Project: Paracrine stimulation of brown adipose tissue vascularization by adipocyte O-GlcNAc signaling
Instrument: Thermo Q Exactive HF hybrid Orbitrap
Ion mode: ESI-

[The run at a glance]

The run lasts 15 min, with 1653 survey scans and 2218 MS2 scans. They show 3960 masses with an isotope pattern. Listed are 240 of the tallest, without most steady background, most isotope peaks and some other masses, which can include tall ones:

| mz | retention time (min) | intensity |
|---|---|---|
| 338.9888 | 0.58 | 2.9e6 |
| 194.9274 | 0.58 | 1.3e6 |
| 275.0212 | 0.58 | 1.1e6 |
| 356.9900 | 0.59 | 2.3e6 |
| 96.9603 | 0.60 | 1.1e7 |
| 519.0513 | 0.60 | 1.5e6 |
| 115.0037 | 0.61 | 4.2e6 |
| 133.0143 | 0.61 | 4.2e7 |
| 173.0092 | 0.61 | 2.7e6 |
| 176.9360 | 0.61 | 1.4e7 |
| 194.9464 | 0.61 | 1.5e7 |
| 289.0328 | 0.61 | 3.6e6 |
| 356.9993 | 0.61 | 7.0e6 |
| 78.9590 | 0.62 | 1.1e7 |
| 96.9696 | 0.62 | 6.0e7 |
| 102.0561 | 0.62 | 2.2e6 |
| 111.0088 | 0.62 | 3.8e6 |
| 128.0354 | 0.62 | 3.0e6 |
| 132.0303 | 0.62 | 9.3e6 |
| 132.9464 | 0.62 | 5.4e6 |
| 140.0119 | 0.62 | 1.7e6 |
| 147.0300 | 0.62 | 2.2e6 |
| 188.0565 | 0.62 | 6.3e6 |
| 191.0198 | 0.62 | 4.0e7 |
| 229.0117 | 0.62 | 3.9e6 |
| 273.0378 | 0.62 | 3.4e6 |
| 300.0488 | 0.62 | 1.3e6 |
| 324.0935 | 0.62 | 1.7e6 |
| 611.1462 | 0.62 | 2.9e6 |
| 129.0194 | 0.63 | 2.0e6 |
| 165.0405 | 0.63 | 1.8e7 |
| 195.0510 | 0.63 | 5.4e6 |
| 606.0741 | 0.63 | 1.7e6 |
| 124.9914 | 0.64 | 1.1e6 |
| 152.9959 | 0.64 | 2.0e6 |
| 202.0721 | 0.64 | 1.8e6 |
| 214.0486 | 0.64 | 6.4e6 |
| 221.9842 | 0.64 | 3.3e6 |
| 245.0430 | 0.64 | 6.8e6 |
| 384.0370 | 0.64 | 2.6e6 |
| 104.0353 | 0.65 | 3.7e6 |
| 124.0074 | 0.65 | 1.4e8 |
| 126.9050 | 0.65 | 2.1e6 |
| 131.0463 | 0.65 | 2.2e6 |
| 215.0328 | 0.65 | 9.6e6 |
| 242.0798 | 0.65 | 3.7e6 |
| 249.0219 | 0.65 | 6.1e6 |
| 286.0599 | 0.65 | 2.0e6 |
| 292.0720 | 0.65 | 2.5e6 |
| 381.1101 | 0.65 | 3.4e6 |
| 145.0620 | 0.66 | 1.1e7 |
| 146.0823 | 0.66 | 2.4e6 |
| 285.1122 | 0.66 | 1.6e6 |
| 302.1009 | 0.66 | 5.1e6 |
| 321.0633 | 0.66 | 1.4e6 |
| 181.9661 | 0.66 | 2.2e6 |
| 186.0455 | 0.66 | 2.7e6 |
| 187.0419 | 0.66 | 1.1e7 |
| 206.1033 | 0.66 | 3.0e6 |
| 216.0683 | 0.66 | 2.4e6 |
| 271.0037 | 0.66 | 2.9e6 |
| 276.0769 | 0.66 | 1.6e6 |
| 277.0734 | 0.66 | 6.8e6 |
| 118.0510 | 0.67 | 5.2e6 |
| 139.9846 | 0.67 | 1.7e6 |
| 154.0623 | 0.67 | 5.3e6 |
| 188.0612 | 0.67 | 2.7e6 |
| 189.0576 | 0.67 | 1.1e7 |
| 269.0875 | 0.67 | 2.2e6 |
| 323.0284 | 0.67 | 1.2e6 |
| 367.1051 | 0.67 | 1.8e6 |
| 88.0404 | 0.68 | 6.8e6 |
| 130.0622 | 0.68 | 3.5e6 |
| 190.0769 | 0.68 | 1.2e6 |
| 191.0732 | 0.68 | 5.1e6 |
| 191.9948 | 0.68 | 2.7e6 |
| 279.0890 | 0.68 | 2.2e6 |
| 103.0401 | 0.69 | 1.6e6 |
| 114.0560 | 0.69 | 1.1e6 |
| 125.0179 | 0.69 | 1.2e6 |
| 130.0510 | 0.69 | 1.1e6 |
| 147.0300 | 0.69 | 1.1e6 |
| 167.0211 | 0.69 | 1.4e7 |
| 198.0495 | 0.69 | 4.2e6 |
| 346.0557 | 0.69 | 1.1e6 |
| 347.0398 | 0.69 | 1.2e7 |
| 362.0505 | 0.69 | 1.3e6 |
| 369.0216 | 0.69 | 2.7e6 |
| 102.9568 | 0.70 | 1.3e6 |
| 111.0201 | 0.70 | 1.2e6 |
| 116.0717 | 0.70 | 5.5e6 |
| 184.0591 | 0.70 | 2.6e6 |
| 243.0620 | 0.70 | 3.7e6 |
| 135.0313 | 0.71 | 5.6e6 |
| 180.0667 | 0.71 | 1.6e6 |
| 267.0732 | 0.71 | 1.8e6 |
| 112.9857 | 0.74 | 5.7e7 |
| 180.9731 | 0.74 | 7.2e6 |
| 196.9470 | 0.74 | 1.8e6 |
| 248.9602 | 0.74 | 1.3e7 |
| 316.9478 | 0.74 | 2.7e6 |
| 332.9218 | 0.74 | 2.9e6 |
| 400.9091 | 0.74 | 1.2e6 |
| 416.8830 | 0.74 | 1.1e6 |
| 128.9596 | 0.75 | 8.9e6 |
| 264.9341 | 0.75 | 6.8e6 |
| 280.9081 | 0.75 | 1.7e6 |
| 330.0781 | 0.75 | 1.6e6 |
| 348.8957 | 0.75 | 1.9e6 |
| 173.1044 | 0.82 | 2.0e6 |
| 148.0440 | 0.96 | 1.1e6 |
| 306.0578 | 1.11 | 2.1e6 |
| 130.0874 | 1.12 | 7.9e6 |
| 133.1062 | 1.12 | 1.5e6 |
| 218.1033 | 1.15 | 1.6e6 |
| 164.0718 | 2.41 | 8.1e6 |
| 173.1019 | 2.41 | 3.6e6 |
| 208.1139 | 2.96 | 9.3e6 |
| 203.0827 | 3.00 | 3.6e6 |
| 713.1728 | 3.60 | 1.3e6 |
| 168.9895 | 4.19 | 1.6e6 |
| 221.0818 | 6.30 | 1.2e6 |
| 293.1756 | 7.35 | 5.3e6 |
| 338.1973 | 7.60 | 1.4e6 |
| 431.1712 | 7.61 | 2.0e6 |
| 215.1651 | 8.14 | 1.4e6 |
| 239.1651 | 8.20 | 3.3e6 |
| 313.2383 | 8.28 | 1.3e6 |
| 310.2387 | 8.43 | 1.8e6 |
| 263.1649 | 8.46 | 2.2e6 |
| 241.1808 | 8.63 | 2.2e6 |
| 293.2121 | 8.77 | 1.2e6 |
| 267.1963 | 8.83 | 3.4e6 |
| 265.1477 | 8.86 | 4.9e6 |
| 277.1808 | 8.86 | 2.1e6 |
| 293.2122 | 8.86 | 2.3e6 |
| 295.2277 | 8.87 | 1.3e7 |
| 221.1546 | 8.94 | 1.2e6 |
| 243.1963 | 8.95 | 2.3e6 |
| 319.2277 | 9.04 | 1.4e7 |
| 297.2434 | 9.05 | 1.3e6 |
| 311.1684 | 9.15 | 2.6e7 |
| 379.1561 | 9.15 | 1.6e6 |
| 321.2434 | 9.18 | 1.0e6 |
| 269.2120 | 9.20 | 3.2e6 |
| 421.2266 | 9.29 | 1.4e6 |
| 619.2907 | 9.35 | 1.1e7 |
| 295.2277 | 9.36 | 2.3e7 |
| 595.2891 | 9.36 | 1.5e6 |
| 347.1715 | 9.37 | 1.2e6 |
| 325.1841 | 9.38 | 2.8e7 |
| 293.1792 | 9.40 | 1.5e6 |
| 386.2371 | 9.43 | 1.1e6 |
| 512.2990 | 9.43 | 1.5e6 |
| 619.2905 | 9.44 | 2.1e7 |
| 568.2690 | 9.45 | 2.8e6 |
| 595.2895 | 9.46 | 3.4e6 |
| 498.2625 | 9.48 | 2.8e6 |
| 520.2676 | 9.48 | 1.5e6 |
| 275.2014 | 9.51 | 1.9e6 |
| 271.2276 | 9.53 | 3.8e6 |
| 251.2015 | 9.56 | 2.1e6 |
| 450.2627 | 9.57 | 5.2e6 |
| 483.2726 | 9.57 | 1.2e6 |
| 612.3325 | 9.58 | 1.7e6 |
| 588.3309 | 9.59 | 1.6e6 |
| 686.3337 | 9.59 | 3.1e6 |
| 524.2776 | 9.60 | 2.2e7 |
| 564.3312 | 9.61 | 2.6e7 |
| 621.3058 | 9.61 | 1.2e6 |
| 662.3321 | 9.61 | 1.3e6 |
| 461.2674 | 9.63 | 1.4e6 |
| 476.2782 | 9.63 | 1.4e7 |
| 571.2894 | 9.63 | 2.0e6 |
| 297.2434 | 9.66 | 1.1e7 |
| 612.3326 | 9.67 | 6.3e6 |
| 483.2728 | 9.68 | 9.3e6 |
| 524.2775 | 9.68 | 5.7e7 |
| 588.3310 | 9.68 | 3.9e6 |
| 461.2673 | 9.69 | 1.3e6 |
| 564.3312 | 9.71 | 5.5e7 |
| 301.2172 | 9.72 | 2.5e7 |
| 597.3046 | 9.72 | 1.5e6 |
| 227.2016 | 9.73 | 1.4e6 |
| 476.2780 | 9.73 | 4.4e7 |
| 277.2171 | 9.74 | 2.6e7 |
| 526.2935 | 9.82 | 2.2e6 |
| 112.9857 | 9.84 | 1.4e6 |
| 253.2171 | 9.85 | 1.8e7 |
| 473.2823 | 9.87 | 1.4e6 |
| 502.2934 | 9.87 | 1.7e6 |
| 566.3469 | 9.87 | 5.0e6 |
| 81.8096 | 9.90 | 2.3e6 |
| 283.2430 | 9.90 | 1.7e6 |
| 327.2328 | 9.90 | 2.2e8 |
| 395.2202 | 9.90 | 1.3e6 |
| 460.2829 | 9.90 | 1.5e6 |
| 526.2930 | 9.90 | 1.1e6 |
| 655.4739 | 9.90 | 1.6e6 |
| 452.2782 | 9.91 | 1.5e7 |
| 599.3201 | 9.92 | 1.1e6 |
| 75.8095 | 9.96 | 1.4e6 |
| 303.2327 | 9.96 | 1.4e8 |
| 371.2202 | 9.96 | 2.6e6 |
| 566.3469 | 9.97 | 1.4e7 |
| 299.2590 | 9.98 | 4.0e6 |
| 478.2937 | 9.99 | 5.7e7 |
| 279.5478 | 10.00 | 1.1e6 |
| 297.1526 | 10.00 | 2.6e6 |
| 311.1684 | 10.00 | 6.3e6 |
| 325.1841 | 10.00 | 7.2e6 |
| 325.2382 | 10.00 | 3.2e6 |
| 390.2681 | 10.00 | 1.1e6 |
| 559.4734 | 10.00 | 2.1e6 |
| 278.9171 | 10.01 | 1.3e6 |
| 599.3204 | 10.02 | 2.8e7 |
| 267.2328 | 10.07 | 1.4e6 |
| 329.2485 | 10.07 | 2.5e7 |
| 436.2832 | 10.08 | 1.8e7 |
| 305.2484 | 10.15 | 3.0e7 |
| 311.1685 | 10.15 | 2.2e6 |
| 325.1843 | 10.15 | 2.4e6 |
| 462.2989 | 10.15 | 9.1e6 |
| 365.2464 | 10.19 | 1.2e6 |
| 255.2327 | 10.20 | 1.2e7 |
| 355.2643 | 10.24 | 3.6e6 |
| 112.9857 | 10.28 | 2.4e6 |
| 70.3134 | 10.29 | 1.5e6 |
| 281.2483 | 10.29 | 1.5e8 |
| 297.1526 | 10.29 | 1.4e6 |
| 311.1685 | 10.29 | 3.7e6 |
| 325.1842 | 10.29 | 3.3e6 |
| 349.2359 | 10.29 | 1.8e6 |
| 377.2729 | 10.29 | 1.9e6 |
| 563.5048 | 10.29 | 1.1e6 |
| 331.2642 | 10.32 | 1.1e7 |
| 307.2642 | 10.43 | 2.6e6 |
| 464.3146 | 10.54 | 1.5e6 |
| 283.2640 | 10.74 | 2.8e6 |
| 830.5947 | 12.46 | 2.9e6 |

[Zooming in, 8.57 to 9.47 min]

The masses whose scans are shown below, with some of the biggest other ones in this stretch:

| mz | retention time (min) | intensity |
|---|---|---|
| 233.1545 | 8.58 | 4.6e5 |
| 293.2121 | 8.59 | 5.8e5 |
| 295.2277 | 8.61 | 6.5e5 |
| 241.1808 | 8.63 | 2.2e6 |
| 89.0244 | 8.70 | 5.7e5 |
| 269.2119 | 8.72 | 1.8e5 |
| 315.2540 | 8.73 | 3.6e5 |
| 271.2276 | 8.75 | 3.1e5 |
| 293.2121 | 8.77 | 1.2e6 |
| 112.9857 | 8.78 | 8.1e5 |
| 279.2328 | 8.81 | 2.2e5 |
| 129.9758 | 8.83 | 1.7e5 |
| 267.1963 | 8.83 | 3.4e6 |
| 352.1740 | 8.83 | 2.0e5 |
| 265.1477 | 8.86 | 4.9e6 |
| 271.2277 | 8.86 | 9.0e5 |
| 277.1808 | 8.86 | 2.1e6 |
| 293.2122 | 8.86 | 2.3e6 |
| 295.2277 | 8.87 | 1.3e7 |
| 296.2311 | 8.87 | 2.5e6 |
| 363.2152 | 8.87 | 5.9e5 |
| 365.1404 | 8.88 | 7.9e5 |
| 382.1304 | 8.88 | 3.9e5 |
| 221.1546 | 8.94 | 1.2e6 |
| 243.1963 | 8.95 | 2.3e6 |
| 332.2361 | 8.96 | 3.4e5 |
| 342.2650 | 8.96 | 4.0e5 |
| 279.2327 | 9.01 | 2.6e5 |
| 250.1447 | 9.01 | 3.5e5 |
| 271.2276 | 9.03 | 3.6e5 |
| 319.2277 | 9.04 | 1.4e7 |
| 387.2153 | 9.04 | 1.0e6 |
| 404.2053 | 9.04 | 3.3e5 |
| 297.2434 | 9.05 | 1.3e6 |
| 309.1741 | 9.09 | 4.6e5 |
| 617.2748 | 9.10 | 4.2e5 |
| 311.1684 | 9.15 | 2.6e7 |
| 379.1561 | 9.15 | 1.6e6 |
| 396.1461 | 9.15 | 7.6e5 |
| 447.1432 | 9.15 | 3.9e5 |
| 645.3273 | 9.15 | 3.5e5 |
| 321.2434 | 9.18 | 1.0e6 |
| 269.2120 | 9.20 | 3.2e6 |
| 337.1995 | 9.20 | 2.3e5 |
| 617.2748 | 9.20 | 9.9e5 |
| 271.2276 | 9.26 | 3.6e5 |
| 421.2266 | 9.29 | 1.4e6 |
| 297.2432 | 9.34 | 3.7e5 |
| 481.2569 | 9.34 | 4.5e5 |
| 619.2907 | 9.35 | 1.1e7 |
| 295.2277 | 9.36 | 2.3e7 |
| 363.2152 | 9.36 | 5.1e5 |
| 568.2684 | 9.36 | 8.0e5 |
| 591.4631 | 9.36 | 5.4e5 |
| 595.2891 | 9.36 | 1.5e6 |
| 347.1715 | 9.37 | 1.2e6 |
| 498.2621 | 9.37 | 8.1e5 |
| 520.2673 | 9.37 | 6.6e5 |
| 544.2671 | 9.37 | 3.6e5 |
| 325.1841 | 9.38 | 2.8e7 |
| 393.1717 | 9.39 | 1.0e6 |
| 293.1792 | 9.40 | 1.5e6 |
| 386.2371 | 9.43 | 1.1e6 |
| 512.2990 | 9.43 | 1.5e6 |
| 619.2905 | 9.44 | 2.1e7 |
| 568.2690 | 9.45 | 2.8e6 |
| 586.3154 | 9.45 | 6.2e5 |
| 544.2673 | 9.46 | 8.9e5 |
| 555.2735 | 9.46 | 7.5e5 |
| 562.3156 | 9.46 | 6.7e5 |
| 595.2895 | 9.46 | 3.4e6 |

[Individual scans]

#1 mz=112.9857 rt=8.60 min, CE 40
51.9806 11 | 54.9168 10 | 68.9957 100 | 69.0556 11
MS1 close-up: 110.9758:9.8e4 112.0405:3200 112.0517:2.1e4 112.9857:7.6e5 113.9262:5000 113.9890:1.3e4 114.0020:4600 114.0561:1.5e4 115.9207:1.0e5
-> [M-H]- of C2HF3O2; best candidate, uncertain: Trifluoroacetic acid, O=C(O)C(F)(F)F. Estimated probability 0.53. Class: Carboxylic acids and derivatives.
Peak assignments:
- 68.9957 CF3- loss of CO2
Candidates for C2HF3O2 [M-H]-, with the chance of each:
- Trifluoroacetic acid, O=C(O)C(F)(F)F: 0.53
- 2,2-difluoro-2-hydroxyacetyl fluoride, O=C(F)C(O)(F)F: 0.12
- difluoromethyl carbonofluoridate, O=C(F)OC(F)F: 0.05
- not listed: 0.30

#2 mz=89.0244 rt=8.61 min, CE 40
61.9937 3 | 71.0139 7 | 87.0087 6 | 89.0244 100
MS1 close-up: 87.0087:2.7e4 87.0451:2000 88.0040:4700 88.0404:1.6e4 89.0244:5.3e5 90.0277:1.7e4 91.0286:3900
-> C3H5O3-; most likely C3H6O3 as [M-H]-. No structure assigned.

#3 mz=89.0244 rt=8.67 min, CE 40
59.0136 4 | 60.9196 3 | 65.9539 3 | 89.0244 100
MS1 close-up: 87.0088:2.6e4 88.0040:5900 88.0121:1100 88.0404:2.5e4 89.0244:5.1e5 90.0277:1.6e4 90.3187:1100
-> C3H5O3-; most likely C3H6O3 as [M-H]-. No structure assigned.

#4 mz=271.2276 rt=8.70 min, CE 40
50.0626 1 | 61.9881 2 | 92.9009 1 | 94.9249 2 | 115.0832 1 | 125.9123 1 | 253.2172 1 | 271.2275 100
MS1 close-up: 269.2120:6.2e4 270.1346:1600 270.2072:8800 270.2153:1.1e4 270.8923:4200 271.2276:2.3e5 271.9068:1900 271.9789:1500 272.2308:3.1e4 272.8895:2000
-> Best ion formula, uncertain: C16H31O3-.

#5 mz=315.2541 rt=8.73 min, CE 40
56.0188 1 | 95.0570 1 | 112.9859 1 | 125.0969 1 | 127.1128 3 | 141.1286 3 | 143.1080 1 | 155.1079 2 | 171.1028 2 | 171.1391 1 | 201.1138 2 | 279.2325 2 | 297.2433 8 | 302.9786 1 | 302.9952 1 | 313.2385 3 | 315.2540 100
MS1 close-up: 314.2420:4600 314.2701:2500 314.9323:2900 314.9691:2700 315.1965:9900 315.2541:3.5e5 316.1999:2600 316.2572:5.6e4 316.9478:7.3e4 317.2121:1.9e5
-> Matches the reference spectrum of 9,10-Dihydroxystearic acid. Formula C18H36O4, ion [M-H]-, structure CCCCCCCCC(O)C(O)CCCCCCCC(=O)O. Branching and double-bond position are not determined by this spectrum. (Lipids and lipid-like molecules > Fatty Acyls).
Peak assignments:
- 127.1128 C8H15O- loss of C10H20O3
- 141.1286 C9H17O- loss of C9H18O3
- 155.1079 C9H15O2- loss of C9H20O2
- 171.1028 C9H15O3- loss of C9H20O
- 171.1391 C10H19O2- loss of C8H16O2
- 201.1138 C10H17O4- loss of C8H18
- 279.2325 C18H31O2- loss of 2 H2O
- 297.2433 C18H33O3- loss of H2O
- 315.2540 C18H35O4- (precursor)

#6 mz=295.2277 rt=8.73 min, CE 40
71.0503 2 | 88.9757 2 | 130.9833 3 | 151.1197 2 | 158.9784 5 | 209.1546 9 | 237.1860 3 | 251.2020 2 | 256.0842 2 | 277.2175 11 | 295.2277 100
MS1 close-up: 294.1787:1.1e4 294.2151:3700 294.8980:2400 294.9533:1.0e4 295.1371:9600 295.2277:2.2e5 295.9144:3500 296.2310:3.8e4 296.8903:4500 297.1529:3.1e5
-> C18H31O3-; most likely C18H32O3 as [M-H]-. No structure assigned. Estimated probability 0.92.
Peak assignments:
- 71.0503 C4H7O-
- 209.1546 C13H21O2- loss of C5H10O
- 237.1860 C15H25O2- loss of C3H6O
- 251.2020 C16H27O2- loss of C2H4O
- 277.2175 C18H29O2- loss of H2O
- 295.2277 C18H31O3- (precursor)

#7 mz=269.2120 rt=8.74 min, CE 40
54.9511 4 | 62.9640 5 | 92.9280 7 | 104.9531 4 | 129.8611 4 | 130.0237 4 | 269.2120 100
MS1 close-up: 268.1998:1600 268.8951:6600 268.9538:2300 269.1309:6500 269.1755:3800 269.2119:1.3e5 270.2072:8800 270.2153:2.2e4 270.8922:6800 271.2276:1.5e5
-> Best ion formula, uncertain: C16H29O3-. This scan alone may not settle the call.

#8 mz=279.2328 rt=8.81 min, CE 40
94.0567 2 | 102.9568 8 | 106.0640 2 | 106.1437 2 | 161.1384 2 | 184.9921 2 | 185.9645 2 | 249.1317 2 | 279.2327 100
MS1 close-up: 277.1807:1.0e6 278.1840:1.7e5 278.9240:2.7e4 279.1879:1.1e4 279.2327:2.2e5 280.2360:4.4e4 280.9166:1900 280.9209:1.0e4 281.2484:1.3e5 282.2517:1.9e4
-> Best ion formula, uncertain: C18H31O2-.

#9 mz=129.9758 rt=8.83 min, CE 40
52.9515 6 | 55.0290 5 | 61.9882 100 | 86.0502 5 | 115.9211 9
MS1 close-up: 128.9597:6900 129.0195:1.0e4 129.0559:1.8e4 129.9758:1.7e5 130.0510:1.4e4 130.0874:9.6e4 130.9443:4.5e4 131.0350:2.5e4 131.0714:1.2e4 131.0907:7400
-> Likely inorganic or metal-containing ion. This scan alone may not settle the call. Estimated probability 0.78.

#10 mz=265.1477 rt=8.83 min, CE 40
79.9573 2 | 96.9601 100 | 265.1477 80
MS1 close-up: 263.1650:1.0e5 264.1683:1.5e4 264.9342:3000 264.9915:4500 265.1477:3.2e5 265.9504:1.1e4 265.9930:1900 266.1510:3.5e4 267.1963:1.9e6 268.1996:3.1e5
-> Likely Dodecyl sulfate, CCCCCCCCCCCCOS(=O)(=O)O or a close isomer (C12H26O4S, [M-H]-). Estimated probability 0.71. Class: Organic sulfuric acids and derivatives.
Peak assignments:
- 96.9601 HO4S- loss of C12H24
- 265.1477 C12H25O4S- (precursor)

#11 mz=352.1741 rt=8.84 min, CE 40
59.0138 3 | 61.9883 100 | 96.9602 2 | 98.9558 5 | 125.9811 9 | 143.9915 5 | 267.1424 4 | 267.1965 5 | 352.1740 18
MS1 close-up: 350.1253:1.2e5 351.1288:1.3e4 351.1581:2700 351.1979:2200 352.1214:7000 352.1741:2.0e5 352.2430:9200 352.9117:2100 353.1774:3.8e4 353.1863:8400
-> Candidate ion formulas, none certain: C14H30N3O3S2-, score 0.18. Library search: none.

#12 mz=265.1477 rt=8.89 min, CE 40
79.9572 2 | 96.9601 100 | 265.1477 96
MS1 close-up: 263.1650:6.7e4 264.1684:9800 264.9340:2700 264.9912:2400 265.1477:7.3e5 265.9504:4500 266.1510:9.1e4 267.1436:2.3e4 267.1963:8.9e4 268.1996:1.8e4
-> Likely Dodecyl sulfate, CCCCCCCCCCCCOS(=O)(=O)O or a close isomer (C12H26O4S, [M-H]-). Estimated probability 0.80. Class: Organic sulfuric acids and derivatives.
Peak assignments:
- 96.9601 HO4S- loss of C12H24
- 265.1477 C12H25O4S- (precursor)

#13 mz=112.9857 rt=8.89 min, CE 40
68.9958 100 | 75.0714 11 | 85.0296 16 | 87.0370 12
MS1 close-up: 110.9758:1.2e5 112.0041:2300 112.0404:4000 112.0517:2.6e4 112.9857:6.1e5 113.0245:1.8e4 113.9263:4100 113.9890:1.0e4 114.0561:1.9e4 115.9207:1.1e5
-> [M-H]- of C2HF3O2; best candidate, uncertain: Trifluoroacetic acid, O=C(O)C(F)(F)F. Estimated probability 0.60. Class: Carboxylic acids and derivatives.
Peak assignments:
- 68.9958 CF3- loss of CO2
Candidates for C2HF3O2 [M-H]-, with the chance of each:
- Trifluoroacetic acid, O=C(O)C(F)(F)F: 0.60
- 2,2-difluoro-2-hydroxyacetyl fluoride, O=C(F)C(O)(F)F: 0.12
- 3,3,4-trifluorodioxetane, FC1OOC1(F)F: 0.05
- not listed: 0.23

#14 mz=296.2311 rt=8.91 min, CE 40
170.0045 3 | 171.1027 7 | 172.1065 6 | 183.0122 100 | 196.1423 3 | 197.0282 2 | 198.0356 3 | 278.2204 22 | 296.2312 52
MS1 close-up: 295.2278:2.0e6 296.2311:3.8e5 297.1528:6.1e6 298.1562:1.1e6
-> The ion is C18H31O3-. The selected precursor is its M+1 isotope peak.

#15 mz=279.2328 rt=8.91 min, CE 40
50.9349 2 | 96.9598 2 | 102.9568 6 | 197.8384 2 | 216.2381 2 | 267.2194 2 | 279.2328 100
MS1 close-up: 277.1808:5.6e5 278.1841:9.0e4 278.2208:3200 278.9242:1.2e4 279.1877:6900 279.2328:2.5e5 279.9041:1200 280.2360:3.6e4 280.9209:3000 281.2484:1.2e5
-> Best ion formula, uncertain: C18H31O2-.

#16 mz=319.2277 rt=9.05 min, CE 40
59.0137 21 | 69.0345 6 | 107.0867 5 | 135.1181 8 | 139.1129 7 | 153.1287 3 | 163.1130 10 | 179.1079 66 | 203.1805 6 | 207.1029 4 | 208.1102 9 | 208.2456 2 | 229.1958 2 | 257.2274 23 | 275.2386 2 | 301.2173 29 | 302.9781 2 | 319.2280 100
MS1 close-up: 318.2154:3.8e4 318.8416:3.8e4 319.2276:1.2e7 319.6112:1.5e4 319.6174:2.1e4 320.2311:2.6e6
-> [M-H]- of FA 20:4;O, C20H32O3; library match, given at the level the spectrum supports. Class: fatty acid.
Peak assignments:
- 59.0137 C2H3O2-
- 69.0345 C4H5O-
- 107.0867 C8H11-
- 135.1181 C10H15- loss of C10H16O3
- 139.1129 C9H15O- loss of C11H16O2
- 153.1287 C10H17O- loss of C10H14O2
- 163.1130 C11H15O- loss of C9H16O2
- 179.1079 C11H15O2- loss of C9H16O
- 203.1805 C15H23- loss of C5H8O3
- 207.1029 C12H15O3- loss of C8H16
- 208.1102 C12H16O3-•
- 229.1958 C17H25- loss of C3H6O3
- 257.2274 C19H29- loss of CH2O3
- 275.2386 C19H31O- loss of CO2
- 301.2173 C20H29O2- loss of H2O
- 319.2280 C20H31O3- (precursor)

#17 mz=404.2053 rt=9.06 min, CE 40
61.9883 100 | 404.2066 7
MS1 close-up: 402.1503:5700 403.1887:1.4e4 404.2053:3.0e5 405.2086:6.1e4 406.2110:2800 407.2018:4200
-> Candidate ion formulas, none certain: C15H35NO9P-, score 0.23. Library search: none.

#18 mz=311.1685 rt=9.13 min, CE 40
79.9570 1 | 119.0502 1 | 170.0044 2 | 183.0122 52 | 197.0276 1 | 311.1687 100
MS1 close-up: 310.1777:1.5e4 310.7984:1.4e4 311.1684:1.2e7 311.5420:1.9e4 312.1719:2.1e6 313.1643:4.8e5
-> The ion is C17H27O3S-. Estimated probability 1.00. Class: Benzene and substituted derivatives.
Peak assignments:
- 183.0122 C8H7O3S- loss of C9H20
- 311.1687 C17H27O3S- (precursor)

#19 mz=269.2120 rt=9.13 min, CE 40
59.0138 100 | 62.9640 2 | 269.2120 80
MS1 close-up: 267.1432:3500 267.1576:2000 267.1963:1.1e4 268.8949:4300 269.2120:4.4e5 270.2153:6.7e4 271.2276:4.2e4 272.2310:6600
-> C16H29O3-; most likely C16H30O3 as [M-H]-. No structure assigned. Estimated probability 0.90.
Peak assignments:
- 59.0138 C2H3O2-
- 269.2120 C16H29O3- (precursor)

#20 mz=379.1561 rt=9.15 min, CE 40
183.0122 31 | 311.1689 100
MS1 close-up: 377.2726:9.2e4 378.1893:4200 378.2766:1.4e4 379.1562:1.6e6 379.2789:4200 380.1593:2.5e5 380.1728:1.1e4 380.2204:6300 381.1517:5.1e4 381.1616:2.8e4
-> Appears at about the same time as scan 18, and together they fit one molecule, C17H28O3S, as [M-H]- there and [M-H+HCOONa]- here. The ion is then C18H28NaO5S-.
Peak assignments:
- 183.0122 C8H7O3S- loss of C10H21NaO2
- 311.1689 C17H27O3S- loss of CHNaO2

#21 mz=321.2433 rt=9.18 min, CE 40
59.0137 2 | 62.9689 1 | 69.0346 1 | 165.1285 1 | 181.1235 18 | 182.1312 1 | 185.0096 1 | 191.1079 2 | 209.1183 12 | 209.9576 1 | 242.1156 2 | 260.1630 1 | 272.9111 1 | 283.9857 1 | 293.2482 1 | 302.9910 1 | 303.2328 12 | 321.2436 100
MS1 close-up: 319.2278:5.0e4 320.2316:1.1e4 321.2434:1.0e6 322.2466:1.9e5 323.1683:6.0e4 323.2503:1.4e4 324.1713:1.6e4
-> C20H34O3, seen as [M-H]-: FA 20:3;O. Belongs to fatty acid.
Peak assignments:
- 59.0137 C2H3O2-
- 165.1285 C11H17O- loss of C9H16O2
- 181.1235 C11H17O2- loss of C9H16O
- 191.1079 C12H15O2- loss of C8H18O
- 209.1183 C12H17O3- loss of C8H16
- 293.2482 C19H33O2- loss of CO
- 303.2328 C20H31O2- loss of H2O
- 321.2436 C20H33O3- (precursor)

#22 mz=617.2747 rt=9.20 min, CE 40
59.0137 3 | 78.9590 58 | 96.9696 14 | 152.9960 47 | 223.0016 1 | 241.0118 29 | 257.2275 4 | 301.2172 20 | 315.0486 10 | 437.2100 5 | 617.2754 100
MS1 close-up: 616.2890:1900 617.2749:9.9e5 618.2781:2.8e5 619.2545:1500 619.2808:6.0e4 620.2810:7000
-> Level 3: LPI 20:5 | C29H47O12P | [M-H]-.
Peak assignments:
- 59.0137 C2H3O2-
- 78.9590 O3P-
- 96.9696 H2O4P-
- 152.9960 C3H6O5P-
- 241.0118 C6H10O8P-
- 257.2275 C19H29-
- 301.2172 C20H29O2-
- 315.0486 C9H16O10P-
- 437.2100 C23H34O6P- loss of C6H12O6
- 617.2754 C29H46O12P- (precursor)

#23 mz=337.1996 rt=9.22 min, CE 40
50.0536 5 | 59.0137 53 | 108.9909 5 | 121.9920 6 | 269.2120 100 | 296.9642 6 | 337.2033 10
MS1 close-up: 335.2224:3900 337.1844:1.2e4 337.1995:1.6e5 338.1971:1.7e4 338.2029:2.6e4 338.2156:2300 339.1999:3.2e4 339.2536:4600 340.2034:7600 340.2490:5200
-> Comes out with scan 19, and the two masses fit one molecule, C16H30O3, as [M-H]- there and [M-H+HCOONa]- here. The ion is then C17H30NaO5-.
Peak assignments:
- 59.0137 C2H3O2-
- 108.9909 C3H2NaO3-
- 269.2120 C16H29O3- loss of CHNaO2
- 337.2033 C17H30NaO5- (precursor)

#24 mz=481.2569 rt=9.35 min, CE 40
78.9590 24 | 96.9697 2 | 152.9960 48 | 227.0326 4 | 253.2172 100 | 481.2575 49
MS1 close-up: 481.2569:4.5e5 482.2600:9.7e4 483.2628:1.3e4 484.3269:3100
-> Lipid: LPG 16:1 (C22H43O9P, [M-H]-).
Peak assignments:
- 78.9590 O3P-
- 152.9960 C3H6O5P-
- 227.0326 C6H12O7P-
- 253.2172 C16H29O2-
- 481.2575 C22H42O9P- (precursor)

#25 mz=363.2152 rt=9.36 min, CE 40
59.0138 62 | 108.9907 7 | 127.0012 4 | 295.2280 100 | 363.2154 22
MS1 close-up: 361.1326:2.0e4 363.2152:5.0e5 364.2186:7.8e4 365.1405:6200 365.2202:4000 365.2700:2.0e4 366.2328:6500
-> The ion is C19H32NaO5-. This ion alone may not settle the call. Estimated probability 0.96.
Peak assignments:
- 59.0138 C2H3O2-
- 108.9907 C3H2NaO3-
- 295.2280 C18H31O3- loss of CHNaO2
- 363.2154 C19H32NaO5- (precursor)

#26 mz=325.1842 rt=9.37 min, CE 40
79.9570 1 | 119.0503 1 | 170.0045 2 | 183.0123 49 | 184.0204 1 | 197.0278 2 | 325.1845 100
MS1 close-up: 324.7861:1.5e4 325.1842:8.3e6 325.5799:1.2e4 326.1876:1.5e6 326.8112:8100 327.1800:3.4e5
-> The ion is C18H29O3S-. Estimated probability 1.00.
Peak assignments:
- 183.0123 C8H7O3S- loss of C10H22
- 325.1845 C18H29O3S- (precursor)

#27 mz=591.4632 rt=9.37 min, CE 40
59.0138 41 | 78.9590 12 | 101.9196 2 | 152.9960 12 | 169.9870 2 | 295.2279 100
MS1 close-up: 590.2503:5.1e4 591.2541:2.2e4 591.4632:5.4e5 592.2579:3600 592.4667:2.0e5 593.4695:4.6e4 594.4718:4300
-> The ion is C36H63O6-. Estimated probability 0.99.
Peak assignments:
- 59.0138 C2H3O2-
- 295.2279 C18H31O3-

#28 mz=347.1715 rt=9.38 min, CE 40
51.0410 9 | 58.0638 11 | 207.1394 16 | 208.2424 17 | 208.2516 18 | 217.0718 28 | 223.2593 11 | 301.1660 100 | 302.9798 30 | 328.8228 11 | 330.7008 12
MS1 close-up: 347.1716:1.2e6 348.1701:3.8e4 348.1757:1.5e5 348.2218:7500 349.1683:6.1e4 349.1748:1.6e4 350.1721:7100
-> The ion is C16H27O8-. Estimated probability 0.90.
Peak assignments:
- 207.1394 C13H19O2- loss of C3H8O6
- 217.0718 C9H13O6- loss of C7H14O2
- 301.1660 C15H25O6- loss of CH2O2

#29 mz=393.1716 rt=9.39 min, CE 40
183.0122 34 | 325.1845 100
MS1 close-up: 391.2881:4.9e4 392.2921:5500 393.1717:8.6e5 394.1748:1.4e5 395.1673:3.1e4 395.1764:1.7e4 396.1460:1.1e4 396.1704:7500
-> [M-H+HCOONa]- of C18H30O3S; a weak lead is 4-dodecan-6-ylbenzenesulfonic acid, CCCCCCC(CCCCC)c1ccc(S(=O)(=O)O)cc1 or something close to it. Estimated probability 0.51. Class: Benzene and substituted derivatives. This ion alone may not settle the call.
Peak assignments:
- 183.0122 C8H7O3S-
- 325.1845 C18H29O3S- loss of CHNaO2

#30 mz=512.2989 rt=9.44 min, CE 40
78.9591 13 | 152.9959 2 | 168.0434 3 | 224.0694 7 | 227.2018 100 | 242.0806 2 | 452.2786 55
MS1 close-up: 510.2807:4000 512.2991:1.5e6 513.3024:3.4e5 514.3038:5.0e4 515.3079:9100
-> Lipid: LPC 14:0 (C22H46NO7P, [M+HCOO]-).
Peak assignments:
- 78.9591 O3P-
- 224.0694 C7H15NO5P-
- 227.2018 C14H27O2-
- 452.2786 C21H43NO7P- loss of C2H4O2

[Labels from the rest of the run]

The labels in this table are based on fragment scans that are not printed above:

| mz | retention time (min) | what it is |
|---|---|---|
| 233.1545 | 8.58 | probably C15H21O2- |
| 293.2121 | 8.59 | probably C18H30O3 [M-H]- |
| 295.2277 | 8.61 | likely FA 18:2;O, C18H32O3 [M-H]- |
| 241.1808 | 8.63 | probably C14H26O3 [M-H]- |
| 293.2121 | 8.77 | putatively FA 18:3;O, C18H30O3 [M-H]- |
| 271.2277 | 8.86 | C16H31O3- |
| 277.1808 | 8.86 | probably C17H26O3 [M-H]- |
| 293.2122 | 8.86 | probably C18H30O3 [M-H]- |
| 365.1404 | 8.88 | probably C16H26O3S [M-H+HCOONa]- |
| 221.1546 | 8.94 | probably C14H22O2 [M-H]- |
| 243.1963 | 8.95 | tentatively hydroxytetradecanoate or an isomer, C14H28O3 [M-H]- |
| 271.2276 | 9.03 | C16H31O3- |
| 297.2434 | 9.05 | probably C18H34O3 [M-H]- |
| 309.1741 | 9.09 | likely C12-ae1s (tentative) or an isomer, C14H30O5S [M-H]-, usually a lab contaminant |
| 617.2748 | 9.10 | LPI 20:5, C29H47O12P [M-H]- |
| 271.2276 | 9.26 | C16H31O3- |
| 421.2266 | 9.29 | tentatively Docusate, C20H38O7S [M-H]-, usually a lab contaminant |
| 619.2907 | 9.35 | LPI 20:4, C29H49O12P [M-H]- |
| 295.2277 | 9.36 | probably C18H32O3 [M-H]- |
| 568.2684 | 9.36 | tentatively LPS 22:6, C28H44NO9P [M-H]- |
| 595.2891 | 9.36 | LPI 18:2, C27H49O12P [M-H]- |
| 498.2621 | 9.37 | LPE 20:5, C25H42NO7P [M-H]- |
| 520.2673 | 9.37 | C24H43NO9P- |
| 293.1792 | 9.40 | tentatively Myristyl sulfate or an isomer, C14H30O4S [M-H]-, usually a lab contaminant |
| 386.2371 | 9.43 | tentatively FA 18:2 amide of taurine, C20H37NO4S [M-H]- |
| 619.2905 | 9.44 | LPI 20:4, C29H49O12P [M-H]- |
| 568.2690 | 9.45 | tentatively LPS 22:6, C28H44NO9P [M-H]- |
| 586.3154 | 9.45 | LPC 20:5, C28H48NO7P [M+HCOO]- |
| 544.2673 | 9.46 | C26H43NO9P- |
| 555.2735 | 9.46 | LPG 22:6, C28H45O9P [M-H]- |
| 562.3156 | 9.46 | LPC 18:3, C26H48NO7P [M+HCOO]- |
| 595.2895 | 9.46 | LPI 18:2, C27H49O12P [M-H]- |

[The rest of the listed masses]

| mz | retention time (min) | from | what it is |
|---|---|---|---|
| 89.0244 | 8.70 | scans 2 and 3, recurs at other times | probably C3H6O3 [M-H]- (perhaps background, or a peak's tail) |
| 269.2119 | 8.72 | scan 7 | tentatively C16H29O3- |
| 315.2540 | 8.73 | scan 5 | putatively 9,10-Dihydroxystearic acid or an isomer, C18H36O4 [M-H]- |
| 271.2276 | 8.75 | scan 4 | tentatively C16H31O3- |
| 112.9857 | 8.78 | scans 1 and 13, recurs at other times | tentatively Trifluoroacetic acid, C2HF3O2 [M-H]-, usually a lab contaminant (perhaps background, or a peak's tail) |
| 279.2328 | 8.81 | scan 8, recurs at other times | tentatively C18H31O2- (perhaps background, or a peak's tail) |
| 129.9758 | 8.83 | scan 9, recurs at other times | probably an inorganic or metal-containing ion (perhaps background, or a peak's tail) |
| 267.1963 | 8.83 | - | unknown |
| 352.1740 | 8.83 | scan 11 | unknown |
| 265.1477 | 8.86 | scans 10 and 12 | likely Dodecyl sulfate or an isomer, C12H26O4S [M-H]-, usually a lab contaminant |
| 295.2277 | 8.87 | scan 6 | probably C18H32O3 [M-H]- |
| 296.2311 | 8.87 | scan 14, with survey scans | probably an isotope peak of 295.2277 |
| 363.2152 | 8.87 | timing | probably [M-H+HCOONa]- of the molecule that gives 295.2277 (C18H32O3) |
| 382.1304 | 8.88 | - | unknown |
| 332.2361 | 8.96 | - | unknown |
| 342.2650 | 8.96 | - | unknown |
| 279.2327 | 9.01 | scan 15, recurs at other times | tentatively C18H31O2- (perhaps background, or a peak's tail) |
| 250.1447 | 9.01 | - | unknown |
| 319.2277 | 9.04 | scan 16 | putatively FA 20:4;O, C20H32O3 [M-H]- |
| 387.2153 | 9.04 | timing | probably [M-H+HCOONa]- of the molecule that gives 319.2277 (putatively FA 20:4;O) |
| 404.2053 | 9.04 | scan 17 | unknown |
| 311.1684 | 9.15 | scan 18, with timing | probably [M-H]- of the molecule that gives 379.1561 (C17H28O3S) |
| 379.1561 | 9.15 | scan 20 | probably C17H28O3S [M-H+HCOONa]- |
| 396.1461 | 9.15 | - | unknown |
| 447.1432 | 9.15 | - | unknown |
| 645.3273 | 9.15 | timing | probably [2M+Na-2H]- of the molecule that gives 379.1561 (C17H28O3S) |
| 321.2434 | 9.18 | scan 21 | putatively FA 20:3;O, C20H34O3 [M-H]- |
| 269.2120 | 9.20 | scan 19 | probably C16H30O3 [M-H]- |
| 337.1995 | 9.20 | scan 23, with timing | probably [M-H+HCOONa]- of the molecule that gives 269.2120 (C16H30O3) |
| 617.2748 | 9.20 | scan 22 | LPI 20:5, C29H47O12P [M-H]- |
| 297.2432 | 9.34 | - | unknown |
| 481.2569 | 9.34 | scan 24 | LPG 16:1, C22H43O9P [M-H]- |
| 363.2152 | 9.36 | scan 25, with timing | probably [M-H+HCOONa]- of the molecule that gives 295.2277 (C18H32O3) |
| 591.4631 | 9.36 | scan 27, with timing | probably [2M-H]- of the molecule that gives 295.2277 (C18H32O3) |
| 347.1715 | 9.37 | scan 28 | C16H27O8- |
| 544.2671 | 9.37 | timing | probably [M+HCOO]- of the molecule that gives 498.2621 (LPE 20:5) |
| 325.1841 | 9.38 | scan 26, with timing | probably [M-H]- of the molecule that gives 393.1717 (tentatively 4-dodecan-6-ylbenzenesulfonic acid or an isomer), usually a lab contaminant |
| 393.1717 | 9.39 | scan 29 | tentatively 4-dodecan-6-ylbenzenesulfonic acid or an isomer, C18H30O3S [M-H+HCOONa]-, usually a lab contaminant |
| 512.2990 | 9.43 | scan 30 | LPC 14:0, C22H46NO7P [M+HCOO]- |

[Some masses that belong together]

- At 8.87 min, 2 masses probably come from one molecule, C18H32O3: 295.2277 [M-H]- and 363.2152 [M-H+HCOONa]-.
- At 9.04 min, 2 masses probably come from one molecule, putatively FA 20:4;O (C20H32O3): 319.2277 [M-H]- and 387.2153 [M-H+HCOONa]-.
- At 9.15 min, 3 masses probably come from one molecule, C17H28O3S: 379.1561 [M-H+HCOONa]-, 311.1684 [M-H]- and 645.3273 [2M+Na-2H]-.
- At 9.20 min, 2 masses probably come from one molecule, C16H30O3: 269.2120 [M-H]- and 337.1995 [M-H+HCOONa]-.
- At 9.36 min, 3 masses probably come from one molecule, C18H32O3: 295.2277 [M-H]-, 363.2152 [M-H+HCOONa]- and 591.4631 [2M-H]-.
- At 9.37 min, 2 masses probably come from one molecule, LPE 20:5 (C25H42NO7P): 498.2621 [M-H]- and 544.2671 [M+HCOO]-.
- At 9.39 min, 2 masses probably come from one molecule, tentatively 4-dodecan-6-ylbenzenesulfonic acid or an isomer (C18H30O3S), usually a lab contaminant: 393.1717 [M-H+HCOONa]- and 325.1841 [M-H]-.